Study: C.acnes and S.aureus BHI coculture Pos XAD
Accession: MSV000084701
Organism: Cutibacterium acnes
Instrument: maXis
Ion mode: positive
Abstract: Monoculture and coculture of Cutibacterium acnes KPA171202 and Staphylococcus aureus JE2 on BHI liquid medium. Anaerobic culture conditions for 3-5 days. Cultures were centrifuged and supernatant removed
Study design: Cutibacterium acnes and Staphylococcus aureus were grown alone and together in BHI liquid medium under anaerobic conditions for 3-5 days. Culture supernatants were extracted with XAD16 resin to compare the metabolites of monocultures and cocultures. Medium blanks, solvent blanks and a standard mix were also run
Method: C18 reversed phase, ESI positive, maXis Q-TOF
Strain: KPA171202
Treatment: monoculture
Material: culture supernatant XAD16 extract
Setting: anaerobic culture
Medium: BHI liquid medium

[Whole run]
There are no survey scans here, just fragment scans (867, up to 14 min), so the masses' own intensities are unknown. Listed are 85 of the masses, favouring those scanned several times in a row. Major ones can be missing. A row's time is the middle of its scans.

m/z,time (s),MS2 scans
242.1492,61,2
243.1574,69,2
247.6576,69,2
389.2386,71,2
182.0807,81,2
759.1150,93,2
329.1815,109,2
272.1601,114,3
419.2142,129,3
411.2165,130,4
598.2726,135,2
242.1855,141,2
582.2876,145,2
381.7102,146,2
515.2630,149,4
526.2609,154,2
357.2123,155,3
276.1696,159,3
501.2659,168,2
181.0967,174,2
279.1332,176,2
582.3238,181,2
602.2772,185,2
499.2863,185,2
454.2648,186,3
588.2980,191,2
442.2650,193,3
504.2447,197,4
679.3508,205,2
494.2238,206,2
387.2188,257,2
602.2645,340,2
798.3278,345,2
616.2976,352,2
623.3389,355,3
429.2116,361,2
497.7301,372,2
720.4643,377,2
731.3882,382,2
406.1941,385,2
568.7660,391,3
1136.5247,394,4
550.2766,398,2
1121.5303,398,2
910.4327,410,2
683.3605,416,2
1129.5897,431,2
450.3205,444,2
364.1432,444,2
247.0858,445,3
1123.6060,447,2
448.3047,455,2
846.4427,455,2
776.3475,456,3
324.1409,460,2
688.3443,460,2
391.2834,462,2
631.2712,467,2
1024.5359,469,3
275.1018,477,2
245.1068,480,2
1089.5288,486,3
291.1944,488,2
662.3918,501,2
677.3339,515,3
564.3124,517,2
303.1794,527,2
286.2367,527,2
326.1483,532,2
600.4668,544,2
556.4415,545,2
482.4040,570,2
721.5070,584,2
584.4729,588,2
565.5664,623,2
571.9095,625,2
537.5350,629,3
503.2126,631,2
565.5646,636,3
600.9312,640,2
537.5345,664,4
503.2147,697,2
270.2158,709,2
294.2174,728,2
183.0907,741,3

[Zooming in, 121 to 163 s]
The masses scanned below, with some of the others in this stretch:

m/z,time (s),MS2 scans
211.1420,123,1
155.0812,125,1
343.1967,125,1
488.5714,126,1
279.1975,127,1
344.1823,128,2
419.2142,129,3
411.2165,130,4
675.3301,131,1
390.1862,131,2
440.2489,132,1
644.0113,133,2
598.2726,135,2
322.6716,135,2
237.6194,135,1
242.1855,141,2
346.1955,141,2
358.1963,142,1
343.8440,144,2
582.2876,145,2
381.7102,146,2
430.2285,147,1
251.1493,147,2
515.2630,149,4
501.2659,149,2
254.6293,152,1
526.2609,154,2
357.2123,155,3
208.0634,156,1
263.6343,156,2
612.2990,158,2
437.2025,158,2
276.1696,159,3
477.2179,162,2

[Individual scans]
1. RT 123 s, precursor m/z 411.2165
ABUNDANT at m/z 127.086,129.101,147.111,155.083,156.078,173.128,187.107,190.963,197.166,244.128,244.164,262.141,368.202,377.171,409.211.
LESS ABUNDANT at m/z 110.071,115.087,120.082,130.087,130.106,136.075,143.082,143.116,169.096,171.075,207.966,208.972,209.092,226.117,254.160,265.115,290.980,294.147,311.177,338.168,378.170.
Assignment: Small ions: 130.087 C6H12NO2+, 115.087 C5H11N2O+, 110.071 C5H8N3+. Possible markers: 110.071 (histidine immonium).

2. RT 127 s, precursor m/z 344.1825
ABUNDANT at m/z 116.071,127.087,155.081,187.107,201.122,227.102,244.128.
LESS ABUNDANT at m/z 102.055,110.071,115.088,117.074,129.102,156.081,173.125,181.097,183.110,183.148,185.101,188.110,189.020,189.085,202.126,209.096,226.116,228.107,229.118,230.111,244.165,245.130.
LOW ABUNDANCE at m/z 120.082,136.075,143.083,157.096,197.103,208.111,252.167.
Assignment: Best ion formula, uncertain: C15H26N3O6+. (p = 0.87).
Assigned peaks: 244.165 C11H22N3O3+; 244.128 C10H18N3O4+; 229.118 C10H17N2O4+; 227.102 C10H15N2O4+; 201.122 C9H17N2O3+; 197.103 C7H17O6+; 187.107 C8H15N2O3+; 183.148 C10H19N2O+; 181.097 C9H13N2O2+; 157.096 C7H13N2O2+; 155.081 C7H11N2O2+; 129.102 C6H13N2O+; 127.087 C6H11N2O+; 116.071 C5H10NO2+; 110.071 C5H8N3+; 102.055 C4H8NO2+

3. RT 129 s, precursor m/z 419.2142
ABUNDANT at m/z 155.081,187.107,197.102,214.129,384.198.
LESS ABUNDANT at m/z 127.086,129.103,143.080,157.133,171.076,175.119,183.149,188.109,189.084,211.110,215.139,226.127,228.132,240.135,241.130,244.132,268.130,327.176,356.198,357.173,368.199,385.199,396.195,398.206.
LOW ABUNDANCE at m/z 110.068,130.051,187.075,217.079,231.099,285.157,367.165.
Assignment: Small ions: 143.080 C6H11N2O2+, 129.103 C6H13N2O+.

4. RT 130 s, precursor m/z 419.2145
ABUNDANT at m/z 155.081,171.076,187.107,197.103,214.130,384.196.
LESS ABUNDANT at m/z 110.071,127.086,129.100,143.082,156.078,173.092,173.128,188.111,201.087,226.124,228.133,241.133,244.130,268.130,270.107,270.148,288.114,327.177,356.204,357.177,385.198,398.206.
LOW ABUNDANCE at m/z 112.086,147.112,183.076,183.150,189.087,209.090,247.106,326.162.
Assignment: Small ions: 171.076 C7H11N2O3+, 110.071 C5H8N3+.

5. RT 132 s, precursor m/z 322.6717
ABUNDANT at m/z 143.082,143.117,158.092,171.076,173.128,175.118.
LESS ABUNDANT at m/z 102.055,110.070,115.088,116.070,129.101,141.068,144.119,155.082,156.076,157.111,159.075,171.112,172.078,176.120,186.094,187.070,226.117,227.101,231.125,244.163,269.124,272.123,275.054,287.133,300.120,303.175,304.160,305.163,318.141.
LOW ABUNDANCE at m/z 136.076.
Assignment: Small ions: 116.070 C5H10NO2+, 102.055 C4H8NO2+.

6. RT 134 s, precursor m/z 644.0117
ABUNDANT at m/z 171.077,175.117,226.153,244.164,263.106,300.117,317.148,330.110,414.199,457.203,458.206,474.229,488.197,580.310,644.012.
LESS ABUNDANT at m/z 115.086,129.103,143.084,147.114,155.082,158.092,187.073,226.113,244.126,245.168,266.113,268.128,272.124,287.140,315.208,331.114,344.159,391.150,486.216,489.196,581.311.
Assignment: Small ions: 115.086 C5H11N2O+.

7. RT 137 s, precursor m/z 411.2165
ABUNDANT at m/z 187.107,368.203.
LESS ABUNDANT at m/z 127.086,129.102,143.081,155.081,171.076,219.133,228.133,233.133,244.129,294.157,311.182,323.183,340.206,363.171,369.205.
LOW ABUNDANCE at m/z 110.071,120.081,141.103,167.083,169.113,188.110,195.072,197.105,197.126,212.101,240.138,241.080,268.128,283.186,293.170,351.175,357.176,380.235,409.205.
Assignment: Small ions: 171.076 C7H11N2O3+, 143.081 C6H11N2O2+, 129.102 C6H13N2O+.

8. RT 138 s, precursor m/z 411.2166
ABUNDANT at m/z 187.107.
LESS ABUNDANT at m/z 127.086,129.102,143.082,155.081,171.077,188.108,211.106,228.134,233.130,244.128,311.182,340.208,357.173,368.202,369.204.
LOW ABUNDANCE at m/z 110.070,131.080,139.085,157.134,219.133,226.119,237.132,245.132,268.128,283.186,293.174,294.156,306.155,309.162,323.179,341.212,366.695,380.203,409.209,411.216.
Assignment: Small ions: 129.102 C6H13N2O+, 127.086 C6H11N2O+.

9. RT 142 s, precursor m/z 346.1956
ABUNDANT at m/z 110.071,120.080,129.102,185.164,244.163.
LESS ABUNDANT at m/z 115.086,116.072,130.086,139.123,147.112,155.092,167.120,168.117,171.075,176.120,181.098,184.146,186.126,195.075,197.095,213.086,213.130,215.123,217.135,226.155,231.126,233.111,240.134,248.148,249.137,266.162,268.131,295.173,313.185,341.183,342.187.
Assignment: Small ions: 171.075 C7H11N2O3+, 155.092 C6H11N4O+, 147.112 C6H15N2O2+, 139.123 C8H15N2+, 120.080 C8H10N+, 115.086 C5H11N2O+. Possible markers: 120.080 (phenylalanine immonium).

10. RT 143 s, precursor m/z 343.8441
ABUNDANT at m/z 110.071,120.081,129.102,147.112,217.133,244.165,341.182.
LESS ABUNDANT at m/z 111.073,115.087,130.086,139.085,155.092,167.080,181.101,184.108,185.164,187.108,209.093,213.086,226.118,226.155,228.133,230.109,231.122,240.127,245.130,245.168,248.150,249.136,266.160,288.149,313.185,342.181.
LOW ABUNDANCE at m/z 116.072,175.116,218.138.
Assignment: Small ions: 120.081 C8H10N+, 115.087 C5H11N2O+. Possible markers: 120.081 (phenylalanine immonium).

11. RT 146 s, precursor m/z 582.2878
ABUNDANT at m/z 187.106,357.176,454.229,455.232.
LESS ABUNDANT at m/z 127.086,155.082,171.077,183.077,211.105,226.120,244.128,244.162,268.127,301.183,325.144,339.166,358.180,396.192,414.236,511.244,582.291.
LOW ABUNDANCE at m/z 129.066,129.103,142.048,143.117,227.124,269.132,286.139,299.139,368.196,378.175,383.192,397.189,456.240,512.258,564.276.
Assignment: C25H40N7O9+; most likely C25H39N7O9 as [M+H]+. No structure assigned. (p = 0.76).
Assigned peaks: 582.291 precursor; 456.240 C15H34N7O9+; 454.229 C20H32N5O7+; 357.176 C15H25N4O6+; 301.183 C8H25N6O6+; 244.128 C10H18N3O4+; 171.077 C7H11N2O3+; 155.082 C7H11N2O2+; 127.086 C6H11N2O+
Candidates for C25H39N7O9 [M+H]+, with the chance of each: CC(N)C(=O)NCC(=O)N1CCCC1C(=O)N1CC(O)CC1C(=O)NCC(=O)N1CCCC1C(=O)NC(C)C(=O)O (in silico): 16%; not listed: 84%

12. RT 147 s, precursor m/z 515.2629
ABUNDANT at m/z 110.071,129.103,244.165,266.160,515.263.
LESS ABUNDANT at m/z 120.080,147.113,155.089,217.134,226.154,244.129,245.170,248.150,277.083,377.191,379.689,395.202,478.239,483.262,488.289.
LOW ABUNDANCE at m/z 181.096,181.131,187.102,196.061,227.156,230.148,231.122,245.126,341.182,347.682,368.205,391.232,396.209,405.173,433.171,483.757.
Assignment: Small ions: 129.103 C6H13N2O+, 120.080 C8H10N+.

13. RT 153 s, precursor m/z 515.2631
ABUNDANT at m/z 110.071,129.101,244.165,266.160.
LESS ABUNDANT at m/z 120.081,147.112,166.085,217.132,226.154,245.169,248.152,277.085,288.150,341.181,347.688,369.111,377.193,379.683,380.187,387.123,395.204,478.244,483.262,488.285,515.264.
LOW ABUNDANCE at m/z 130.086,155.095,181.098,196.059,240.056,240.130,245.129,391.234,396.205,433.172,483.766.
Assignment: Small ions: 147.112 C6H15N2O2+, 120.081 C8H10N+.

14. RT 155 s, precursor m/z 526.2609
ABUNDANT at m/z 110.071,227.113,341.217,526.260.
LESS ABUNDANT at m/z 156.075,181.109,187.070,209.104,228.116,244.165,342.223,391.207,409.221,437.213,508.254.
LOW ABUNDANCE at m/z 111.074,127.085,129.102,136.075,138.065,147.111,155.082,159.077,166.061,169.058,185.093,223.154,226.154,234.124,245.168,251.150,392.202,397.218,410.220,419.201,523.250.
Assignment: Tentatively CC(C)CC(NC(=O)CNC(=O)C(N)CCC(=O)O)C(=O)NC(Cc1cnc[nH]1)C(=O)NC(C)C(=O)O or a related isomer (C22H35N7O8, [M+H]+). (p = 0.52). Likely class: Polypeptides.
Assigned peaks: 526.260 precursor; 437.213 C19H29N6O6+; 244.165 C11H22N3O3+; 187.070 C7H11N2O4+; 181.109 C8H13N4O+; 155.082 C7H11N2O2+; 138.065 C6H8N3O+; 110.071 C5H8N3+
Candidates for C22H35N7O8 [M+H]+, with the chance of each: CC(C)CC(NC(=O)CNC(=O)C(N)CCC(=O)O)C(=O)NC(Cc1cnc[nH]1)C(=O)NC(C)C(=O)O: 24%; CCC(C)C(NC(=O)CNC(=O)C(N)CCC(=O)O)C(=O)NC(Cc1cnc[nH]1)C(=O)NC(C)C(=O)O (in silico): 3%; not listed: 73%

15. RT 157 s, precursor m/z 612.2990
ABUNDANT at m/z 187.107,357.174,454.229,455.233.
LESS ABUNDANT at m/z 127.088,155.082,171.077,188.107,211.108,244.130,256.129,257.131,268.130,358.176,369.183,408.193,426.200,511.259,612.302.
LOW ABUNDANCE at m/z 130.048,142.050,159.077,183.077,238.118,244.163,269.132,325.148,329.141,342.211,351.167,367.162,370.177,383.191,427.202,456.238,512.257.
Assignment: Best ion formula, uncertain: C26H42N7O10+. (p = 0.68).
Assigned peaks: 612.302 precursor; 512.257 C24H38N3O9+; 454.229 C20H32N5O7+; 426.200 C23H28N3O5+; 268.130 C13H14N7+; 211.108 C10H15N2O3+; 187.107 C8H15N2O3+; 171.077 C7H11N2O3+

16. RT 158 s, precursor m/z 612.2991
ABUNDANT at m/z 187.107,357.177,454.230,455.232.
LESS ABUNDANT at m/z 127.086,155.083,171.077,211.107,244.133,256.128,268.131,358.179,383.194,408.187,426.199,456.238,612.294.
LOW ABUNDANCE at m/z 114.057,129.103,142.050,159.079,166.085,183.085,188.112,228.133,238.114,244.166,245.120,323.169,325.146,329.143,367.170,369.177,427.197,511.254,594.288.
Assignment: Best ion formula, uncertain: C26H42N7O10+. (p = 0.68).
Assigned peaks: 612.294 precursor; 454.230 C20H32N5O7+; 369.177 C16H25N4O6+; 268.131 C13H14N7+; 256.128 C11H18N3O4+; 244.133 C15H18NO2+; 238.114 C6H16N5O5+; 211.107 C10H15N2O3+; 187.107 C8H15N2O3+; 127.086 C6H11N2O+

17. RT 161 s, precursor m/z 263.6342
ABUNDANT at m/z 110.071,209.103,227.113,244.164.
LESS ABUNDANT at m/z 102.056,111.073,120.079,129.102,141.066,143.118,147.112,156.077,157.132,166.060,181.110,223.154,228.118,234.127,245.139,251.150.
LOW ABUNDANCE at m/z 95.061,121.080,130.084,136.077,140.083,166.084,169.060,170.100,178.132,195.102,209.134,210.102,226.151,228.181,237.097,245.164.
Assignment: No confident match or formula.

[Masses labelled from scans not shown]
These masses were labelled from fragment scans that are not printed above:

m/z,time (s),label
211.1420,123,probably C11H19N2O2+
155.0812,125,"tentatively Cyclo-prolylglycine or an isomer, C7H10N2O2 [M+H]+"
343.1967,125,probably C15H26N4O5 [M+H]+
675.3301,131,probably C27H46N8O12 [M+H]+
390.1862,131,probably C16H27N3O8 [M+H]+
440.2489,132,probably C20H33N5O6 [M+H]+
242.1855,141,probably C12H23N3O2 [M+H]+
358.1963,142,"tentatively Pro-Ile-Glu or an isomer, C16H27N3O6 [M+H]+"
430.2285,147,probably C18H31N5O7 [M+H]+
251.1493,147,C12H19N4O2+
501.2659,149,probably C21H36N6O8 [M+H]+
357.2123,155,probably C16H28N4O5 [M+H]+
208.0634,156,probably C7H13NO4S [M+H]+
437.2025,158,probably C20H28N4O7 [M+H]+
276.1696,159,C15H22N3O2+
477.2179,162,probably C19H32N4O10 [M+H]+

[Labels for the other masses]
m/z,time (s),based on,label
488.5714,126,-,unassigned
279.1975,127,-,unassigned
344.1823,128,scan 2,tentatively C15H26N3O6+
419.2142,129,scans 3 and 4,unassigned
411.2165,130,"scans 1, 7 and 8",unassigned
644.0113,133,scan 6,unassigned
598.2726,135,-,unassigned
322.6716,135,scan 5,unassigned
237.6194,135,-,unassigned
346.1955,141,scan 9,unassigned
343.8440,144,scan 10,unassigned
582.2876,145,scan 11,probably C25H39N7O9 [M+H]+
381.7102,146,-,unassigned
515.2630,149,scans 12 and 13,unassigned
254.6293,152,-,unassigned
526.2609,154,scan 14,"tentatively CC(C)CC(NC(=O)CNC(=O)C(N)CCC(=O)O)C(=O)NC(Cc1cnc[nH]1)C(=O)NC(C)C(=O)O or an isomer, C22H35N7O8 [M+H]+"
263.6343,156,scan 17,unassigned
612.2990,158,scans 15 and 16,tentatively C26H42N7O10+